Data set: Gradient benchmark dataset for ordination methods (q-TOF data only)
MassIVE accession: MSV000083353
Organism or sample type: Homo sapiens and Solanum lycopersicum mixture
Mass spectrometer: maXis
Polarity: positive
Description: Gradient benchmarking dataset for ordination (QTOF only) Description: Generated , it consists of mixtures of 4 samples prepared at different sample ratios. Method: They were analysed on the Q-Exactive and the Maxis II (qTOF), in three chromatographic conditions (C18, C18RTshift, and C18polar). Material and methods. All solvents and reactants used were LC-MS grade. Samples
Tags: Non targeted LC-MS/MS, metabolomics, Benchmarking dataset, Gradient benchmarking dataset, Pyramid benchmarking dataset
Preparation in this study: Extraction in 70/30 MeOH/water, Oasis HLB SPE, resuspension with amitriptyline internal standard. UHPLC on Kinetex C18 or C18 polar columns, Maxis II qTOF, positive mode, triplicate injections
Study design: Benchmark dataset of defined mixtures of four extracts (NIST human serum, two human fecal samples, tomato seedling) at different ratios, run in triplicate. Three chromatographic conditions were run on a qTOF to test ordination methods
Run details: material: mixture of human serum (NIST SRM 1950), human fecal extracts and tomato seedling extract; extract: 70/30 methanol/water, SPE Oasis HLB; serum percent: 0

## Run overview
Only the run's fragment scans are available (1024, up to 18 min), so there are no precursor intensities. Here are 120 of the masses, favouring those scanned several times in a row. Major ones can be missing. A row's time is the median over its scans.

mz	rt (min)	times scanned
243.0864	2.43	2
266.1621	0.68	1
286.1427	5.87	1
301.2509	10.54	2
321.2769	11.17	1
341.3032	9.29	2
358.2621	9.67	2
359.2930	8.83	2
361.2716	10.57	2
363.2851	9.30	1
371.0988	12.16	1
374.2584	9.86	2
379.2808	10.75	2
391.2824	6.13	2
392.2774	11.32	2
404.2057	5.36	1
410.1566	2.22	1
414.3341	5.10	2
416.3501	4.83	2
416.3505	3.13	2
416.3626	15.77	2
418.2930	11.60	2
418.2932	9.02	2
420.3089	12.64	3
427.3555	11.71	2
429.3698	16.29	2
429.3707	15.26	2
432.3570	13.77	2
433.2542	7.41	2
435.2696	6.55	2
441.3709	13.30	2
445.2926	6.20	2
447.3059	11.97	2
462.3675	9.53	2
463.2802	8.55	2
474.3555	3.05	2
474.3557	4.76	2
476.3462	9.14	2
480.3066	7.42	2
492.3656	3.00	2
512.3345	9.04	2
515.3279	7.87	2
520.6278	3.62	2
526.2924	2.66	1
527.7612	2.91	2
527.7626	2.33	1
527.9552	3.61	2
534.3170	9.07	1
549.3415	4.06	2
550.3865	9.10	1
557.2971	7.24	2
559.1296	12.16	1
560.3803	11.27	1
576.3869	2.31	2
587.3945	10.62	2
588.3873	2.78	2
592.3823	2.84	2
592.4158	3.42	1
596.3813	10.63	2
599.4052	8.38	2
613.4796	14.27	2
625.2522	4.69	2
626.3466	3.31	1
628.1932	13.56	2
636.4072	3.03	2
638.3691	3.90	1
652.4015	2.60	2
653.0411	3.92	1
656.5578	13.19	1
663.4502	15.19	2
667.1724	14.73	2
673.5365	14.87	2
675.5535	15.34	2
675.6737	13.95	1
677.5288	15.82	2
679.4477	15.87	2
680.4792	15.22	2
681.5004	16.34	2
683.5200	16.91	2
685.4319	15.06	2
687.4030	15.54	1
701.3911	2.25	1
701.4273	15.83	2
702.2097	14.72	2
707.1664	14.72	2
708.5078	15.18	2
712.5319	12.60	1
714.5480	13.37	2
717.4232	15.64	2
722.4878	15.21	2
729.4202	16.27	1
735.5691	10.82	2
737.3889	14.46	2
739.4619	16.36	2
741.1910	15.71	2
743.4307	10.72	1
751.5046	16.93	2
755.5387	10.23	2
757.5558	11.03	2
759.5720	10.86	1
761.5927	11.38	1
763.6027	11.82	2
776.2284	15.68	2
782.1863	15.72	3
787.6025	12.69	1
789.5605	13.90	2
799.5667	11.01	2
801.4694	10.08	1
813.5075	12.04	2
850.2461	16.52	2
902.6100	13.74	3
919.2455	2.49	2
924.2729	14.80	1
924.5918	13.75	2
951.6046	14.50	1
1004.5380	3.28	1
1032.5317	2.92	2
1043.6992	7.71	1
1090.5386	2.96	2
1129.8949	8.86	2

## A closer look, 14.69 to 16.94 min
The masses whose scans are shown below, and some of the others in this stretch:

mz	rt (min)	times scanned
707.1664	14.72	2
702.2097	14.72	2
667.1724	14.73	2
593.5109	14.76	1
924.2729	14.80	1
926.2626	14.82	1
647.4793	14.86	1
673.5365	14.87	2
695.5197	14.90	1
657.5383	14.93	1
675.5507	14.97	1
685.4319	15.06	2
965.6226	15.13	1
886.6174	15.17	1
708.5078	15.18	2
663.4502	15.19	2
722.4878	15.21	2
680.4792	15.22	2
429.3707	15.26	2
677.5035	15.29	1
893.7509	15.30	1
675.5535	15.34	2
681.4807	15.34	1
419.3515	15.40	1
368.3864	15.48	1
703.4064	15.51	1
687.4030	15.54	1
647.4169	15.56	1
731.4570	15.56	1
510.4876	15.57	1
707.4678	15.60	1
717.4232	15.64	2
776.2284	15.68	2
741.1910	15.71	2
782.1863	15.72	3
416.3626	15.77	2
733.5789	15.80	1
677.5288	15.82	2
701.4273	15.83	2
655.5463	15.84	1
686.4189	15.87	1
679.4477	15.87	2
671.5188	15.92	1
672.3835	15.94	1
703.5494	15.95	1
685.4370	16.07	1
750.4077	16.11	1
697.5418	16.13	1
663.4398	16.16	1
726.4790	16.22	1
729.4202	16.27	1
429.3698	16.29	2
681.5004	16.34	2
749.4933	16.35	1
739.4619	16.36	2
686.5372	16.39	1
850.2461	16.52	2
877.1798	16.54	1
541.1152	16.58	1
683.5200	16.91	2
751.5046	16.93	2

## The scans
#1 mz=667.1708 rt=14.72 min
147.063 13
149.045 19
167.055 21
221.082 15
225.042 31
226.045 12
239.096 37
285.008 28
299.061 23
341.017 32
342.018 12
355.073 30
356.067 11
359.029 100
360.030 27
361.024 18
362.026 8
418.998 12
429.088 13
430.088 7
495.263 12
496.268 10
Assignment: Likely siloxane background ion. (p = 0.95)

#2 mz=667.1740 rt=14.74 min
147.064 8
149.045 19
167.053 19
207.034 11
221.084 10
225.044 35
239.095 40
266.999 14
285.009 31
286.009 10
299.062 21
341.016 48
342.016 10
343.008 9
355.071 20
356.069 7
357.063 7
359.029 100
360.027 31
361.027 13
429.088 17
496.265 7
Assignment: Likely siloxane background ion. (p = 0.95)

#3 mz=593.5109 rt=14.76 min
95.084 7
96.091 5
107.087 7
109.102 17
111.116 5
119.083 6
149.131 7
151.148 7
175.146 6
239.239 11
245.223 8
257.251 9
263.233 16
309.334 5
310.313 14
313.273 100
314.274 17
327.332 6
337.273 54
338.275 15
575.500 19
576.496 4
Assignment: C37H69O5+; most likely C37H68O5 as [M+H]+. No structure assigned. (p = 0.95). Class: Glycerolipids.
Peak formulas, by exact mass:
  m/z 109.102 C8H13+
  m/z 111.116 C8H15+
  m/z 151.148 C11H19+
  m/z 313.273 C19H37O3+
  m/z 337.273 C21H37O3+
  m/z 575.500 C37H67O4+ loss of H2O

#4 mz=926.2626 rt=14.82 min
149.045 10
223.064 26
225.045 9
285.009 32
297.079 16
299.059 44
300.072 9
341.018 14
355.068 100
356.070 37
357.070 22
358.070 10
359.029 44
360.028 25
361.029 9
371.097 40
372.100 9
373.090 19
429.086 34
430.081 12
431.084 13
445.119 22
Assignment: Likely siloxane background ion. (p = 0.95)

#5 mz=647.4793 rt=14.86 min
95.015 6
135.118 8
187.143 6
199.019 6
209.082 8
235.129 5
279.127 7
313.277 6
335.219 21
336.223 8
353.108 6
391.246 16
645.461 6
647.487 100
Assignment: Ion formula probably C37H68NaO7+. A better scan would help confirm this.

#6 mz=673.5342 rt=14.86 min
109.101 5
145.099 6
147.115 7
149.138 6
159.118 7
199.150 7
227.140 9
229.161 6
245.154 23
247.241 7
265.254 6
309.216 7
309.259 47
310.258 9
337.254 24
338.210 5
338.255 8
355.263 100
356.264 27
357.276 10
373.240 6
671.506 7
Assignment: Ion formula probably C42H73O6+. This spectrum alone may not be enough to confirm it.

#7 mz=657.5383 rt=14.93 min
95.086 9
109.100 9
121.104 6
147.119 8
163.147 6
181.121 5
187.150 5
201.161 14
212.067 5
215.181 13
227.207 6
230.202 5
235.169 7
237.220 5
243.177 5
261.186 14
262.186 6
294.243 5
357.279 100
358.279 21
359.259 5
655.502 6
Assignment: C42H73O5+; most likely C42H72O5 as [M+H]+. No structure assigned. A better scan would help confirm this. (p = 0.70).
Possible structures for C42H72O5 [M+H]+ (probability):
  CCCCCCCCC=CCCCCCCCC(=O)OC1CCC2(C)C(CCC3C2CC(O)C2(C)C(C(C)CCC(=O)O)CCC32)C1 (0.13)
  CCCCCCCCC=CCCCCCCCC(=O)OC1CCC2(C)C(C1)CC(O)C1C2CCC2(C)C(C(C)CCC(=O)O)CCC12 (in silico) (0.09)
  CCCCCCCCC=CCCCCCCCC(=O)OC1CC2CC(O)CCC2(C)C2CCC3(C)C(C(C)CCC(=O)O)CCC3C12 (0.04)
  something else (0.74)
Peak formulas, by exact mass:
  m/z 95.086 C7H11+
  m/z 163.147 C12H19+
  m/z 181.121 C11H17O2+
  m/z 235.169 C15H23O2+
  m/z 357.279 C24H37O2+
  m/z 359.259 C23H35O3+

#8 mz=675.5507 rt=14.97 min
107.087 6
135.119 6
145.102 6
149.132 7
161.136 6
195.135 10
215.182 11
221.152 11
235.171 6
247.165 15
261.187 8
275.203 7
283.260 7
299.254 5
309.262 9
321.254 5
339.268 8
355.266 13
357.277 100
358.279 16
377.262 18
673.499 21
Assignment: C42H75O6+; most likely C42H74O6 as [M+H]+. No structure assigned. (p = 0.83). Class: Steroids and steroid derivatives. A better scan would help confirm this.
Possible structures for C42H74O6 [M+H]+ (probability):
  CCCCCCC(O)CCCCCCCCCCC(=O)OC1CCC2(C)C(CCC3C2CC(O)C2(C)C(C(C)CCC(=O)O)CCC32)C1 (in silico) (0.07)
  CCCCCCC(O)CCCCCCCCCCC(=O)OC1CCC2(C)C(C1)CC(O)C1C2CCC2(C)C(C(C)CCC(=O)O)CCC12 (in silico) (0.05)
  something else (0.88)
Peak formulas, by exact mass:
  m/z 145.102 C11H13+
  m/z 149.132 C11H17+
  m/z 221.152 C14H21O2+
  m/z 339.268 C24H35O+
  m/z 357.277 C24H37O2+

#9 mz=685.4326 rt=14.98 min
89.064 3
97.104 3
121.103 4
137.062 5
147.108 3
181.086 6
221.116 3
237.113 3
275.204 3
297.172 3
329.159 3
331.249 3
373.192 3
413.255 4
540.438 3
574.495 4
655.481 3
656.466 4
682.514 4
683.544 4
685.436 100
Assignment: Composition C42H63NaO4P+; not identified further. This ion alone may not settle the call.

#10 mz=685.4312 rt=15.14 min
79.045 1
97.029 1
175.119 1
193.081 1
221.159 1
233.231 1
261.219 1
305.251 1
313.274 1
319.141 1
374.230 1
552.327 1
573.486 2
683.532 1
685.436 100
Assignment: Composition C42H63NaO4P+; not identified further. This ion alone may not settle the call.

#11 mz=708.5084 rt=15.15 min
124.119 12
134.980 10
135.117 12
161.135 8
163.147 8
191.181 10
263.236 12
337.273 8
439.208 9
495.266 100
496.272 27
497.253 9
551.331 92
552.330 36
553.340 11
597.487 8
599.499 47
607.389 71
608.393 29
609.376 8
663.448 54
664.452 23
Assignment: By mass alone: 135.117 C10H15+.

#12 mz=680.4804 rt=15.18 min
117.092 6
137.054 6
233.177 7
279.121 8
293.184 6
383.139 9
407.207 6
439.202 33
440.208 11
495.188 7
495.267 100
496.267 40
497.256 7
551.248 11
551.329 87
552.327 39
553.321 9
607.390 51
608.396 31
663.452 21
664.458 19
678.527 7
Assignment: Ion formula probably C42H67NO4P+. (p = 0.86). Class: Organic phosphoric acids and derivatives.
Peak formulas, by exact mass:
  m/z 383.139 C22H24O4P+
  m/z 439.202 C26H32O4P+
  m/z 551.329 C34H48O4P+
  m/z 607.390 C38H56O4P+ loss of C4H11N
  m/z 608.396 C38H57O4P+•
  m/z 663.452 C42H64O4P+ loss of NH3
  m/z 664.458 C42H65O4P+•

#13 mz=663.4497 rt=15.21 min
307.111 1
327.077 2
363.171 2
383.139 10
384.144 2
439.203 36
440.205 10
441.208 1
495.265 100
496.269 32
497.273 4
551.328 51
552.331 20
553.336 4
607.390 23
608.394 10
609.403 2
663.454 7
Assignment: C42H63O4P, seen as [M+H]+. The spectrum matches Tris(2,4-di-tert-butylphenyl)phosphate, CC(C)(C)c1ccc(OP(=O)(Oc2ccc(C(C)(C)C)cc2C(C)(C)C)Oc2ccc(C(C)(C)C)cc2C(C)(C)C)c(C(C)(C)C)c1 (MSI level 2). Belongs to Organic acids and derivatives > Organic phosphoric acids and derivatives.
Peak formulas, by exact mass:
  m/z 327.077 C18H16O4P+
  m/z 383.139 C22H24O4P+
  m/z 439.203 C26H32O4P+
  m/z 495.265 C30H40O4P+
  m/z 551.328 C34H48O4P+
  m/z 607.390 C38H56O4P+ loss of C4H8
  m/z 663.454 precursor

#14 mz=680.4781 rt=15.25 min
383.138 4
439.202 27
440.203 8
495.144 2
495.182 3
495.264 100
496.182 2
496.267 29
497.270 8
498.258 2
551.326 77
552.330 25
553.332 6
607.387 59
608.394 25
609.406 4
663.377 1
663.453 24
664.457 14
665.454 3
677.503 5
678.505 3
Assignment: Elutes with scan 13, and the two masses fit one molecule, C42H63O4P, as [M+H]+ there and [M+NH4]+ here. Likely Tris(2,4-di-tert-butylphenyl)phosphate, CC(C)(C)c1ccc(OP(=O)(Oc2ccc(C(C)(C)C)cc2C(C)(C)C)Oc2ccc(C(C)(C)C)cc2C(C)(C)C)c(C(C)(C)C)c1 (C42H63O4P, [M+NH4]+). (p = 0.80). Class: Organic phosphoric acids and derivatives.
Possible structures for C42H63O4P [M+NH4]+ (probability):
  Tris(2,4-di-tert-butylphenyl)phosphate, CC(C)(C)c1ccc(OP(=O)(Oc2ccc(C(C)(C)C)cc2C(C)(C)C)Oc2ccc(C(C)(C)C)cc2C(C)(C)C)c(C(C)(C)C)c1 (0.80)
  something else (0.20)
Peak formulas, by exact mass:
  m/z 439.202 C26H32O4P+
  m/z 495.264 C30H40O4P+
  m/z 551.326 C34H48O4P+
  m/z 609.406 C38H58O4P+ loss of C4H9N
  m/z 663.453 C42H64O4P+ loss of NH3

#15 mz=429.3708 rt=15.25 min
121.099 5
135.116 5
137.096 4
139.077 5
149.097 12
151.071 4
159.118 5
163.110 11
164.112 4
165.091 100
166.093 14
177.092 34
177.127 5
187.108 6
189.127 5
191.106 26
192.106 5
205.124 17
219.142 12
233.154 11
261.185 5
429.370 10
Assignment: Composition C29H49O2+; not identified further. A better scan would help confirm this. (p = 0.95).
Peak formulas, by exact mass:
  m/z 135.116 C10H15+
  m/z 137.096 C9H13O+
  m/z 165.091 C10H13O2+
  m/z 177.127 C12H17O+
  m/z 189.127 C13H17O+
  m/z 191.106 C12H15O2+
  m/z 233.154 C15H21O2+
  m/z 261.185 C17H25O2+
  m/z 429.370 precursor

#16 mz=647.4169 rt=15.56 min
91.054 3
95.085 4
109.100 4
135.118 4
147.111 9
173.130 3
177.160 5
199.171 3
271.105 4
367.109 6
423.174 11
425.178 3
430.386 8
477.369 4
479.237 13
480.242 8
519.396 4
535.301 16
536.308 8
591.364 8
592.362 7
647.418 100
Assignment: By mass alone: 91.054 C7H7+. Possible markers: 91.054 (benzyl or tropylium).

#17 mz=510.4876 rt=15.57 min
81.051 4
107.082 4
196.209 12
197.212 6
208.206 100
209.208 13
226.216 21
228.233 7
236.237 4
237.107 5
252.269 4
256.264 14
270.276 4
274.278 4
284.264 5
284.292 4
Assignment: Probably Cer 32:1;O2, C32H63NO3, as [M+H]+. (p = 0.73).
Peak formulas, by exact mass:
  m/z 208.206 C14H26N+
  m/z 226.216 C14H28NO+
  m/z 228.233 C14H30NO+
  m/z 236.237 C16H30N+
  m/z 256.264 C16H34NO+

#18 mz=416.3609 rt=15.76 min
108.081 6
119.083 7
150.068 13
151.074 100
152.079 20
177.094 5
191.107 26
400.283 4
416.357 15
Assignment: By mass alone: 108.081 C7H10N+. Ranked ion formulas (unconfirmed): C26H46N3O+ 0.33.

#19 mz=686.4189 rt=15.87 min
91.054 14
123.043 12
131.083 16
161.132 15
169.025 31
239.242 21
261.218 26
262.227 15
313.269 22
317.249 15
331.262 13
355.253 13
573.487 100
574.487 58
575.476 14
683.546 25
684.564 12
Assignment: By mass alone: 161.132 C12H17+, 91.054 C7H7+.

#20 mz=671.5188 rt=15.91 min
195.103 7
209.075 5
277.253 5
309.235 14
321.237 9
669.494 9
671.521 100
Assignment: Ion formula probably C42H71O6+. A better scan would help confirm this.

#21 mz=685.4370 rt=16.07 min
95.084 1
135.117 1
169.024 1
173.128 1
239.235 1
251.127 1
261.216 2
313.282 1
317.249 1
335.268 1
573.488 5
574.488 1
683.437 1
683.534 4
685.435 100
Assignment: By mass alone: 173.128 C8H17N2O2+, 169.024 C6H5N2O4+, 135.117 C10H15+.

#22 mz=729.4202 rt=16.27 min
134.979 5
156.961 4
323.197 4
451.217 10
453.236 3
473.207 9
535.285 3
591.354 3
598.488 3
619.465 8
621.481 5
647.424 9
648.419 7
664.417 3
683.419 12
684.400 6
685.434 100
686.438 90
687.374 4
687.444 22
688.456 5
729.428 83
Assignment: Neutral losses: CO2 to 685.434, CH2O2 to 683.419.

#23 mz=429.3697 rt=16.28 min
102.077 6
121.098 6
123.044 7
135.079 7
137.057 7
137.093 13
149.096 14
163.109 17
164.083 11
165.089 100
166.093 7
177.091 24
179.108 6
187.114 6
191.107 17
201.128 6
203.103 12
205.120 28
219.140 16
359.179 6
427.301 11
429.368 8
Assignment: Composition C29H49O2+; not identified further. A better scan would help confirm this. Much of the strong signal is not assigned to this ion.

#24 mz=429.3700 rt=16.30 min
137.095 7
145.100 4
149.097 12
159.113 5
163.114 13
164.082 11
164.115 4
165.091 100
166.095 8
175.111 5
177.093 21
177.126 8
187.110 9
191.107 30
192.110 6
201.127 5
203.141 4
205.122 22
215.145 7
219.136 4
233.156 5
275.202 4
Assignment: Composition C29H49O2+; not identified further. (p = 0.94). Class: Prenol lipids. A better scan would help confirm this.
Peak formulas, by exact mass:
  m/z 137.095 C9H13O+
  m/z 164.082 C10H12O2+•
  m/z 165.091 C10H13O2+
  m/z 175.111 C12H15O+
  m/z 177.126 C12H17O+
  m/z 191.107 C12H15O2+
  m/z 201.127 C14H17O+
  m/z 205.122 C13H17O2+

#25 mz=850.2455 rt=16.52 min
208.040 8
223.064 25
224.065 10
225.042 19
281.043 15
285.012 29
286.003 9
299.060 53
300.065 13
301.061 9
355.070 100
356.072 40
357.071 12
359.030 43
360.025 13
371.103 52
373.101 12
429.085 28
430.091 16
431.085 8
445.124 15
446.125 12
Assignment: Likely siloxane background ion. (p = 0.95)

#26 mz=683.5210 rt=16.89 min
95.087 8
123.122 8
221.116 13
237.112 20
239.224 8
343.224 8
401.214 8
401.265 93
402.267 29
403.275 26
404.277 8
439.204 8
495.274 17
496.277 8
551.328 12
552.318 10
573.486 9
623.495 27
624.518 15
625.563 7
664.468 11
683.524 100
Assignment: Ion formula probably C41H72NaO6+. A better scan would help confirm this.

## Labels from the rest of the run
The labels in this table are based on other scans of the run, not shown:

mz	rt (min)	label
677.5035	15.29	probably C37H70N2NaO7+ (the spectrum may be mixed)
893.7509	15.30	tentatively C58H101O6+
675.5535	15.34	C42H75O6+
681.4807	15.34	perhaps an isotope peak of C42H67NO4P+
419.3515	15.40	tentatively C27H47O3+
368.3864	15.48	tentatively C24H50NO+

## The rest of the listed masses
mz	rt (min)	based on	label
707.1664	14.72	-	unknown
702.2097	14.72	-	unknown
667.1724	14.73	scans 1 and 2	probably a siloxane background ion
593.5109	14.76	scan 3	probably C37H68O5 [M+H]+
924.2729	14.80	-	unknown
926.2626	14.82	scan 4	probably a siloxane background ion
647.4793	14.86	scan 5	tentatively C37H68NaO7+
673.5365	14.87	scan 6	tentatively C42H73O6+
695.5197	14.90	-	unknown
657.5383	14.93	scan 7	probably C42H72O5 [M+H]+
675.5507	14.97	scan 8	probably C42H74O6 [M+H]+
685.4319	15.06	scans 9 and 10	probably C42H63NaO4P+
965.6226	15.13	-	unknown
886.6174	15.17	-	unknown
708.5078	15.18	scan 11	unknown
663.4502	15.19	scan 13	putatively Tris(2,4-di-tert-butylphenyl)phosphate, C42H63O4P [M+H]+, usually a lab contaminant
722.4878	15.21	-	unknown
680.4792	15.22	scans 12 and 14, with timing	probably [M+NH4]+ of the molecule that gives 663.4502 (putatively Tris(2,4-di-tert-butylphenyl)phosphate), usually a lab contaminant
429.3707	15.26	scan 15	probably C29H49O2+
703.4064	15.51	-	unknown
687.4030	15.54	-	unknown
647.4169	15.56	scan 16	unknown
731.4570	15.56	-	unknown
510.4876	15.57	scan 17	likely Cer 32:1;O2, C32H63NO3 [M+H]+
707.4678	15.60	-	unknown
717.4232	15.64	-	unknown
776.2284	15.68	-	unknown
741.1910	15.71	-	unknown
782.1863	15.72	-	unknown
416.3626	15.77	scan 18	unknown
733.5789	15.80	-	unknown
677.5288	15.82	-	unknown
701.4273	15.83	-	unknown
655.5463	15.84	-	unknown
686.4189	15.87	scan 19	unknown
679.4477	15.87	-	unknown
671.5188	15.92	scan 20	tentatively C42H71O6+
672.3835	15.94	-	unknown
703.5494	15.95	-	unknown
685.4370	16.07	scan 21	unknown
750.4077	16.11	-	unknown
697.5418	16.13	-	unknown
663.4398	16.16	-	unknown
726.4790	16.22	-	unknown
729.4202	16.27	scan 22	unknown
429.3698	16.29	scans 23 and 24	probably C29H49O2+ (the spectrum may be mixed)
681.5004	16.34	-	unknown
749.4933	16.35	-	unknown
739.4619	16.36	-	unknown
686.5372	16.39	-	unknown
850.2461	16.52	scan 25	probably a siloxane background ion
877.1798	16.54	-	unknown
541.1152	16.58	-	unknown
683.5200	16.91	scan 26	tentatively C41H72NaO6+
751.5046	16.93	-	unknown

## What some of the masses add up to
- At 15.19 min, 2 masses probably come from one molecule, putatively Tris(2,4-di-tert-butylphenyl)phosphate (C42H63O4P), usually a lab contaminant: 663.4502 [M+H]+ and 680.4792 [M+NH4]+.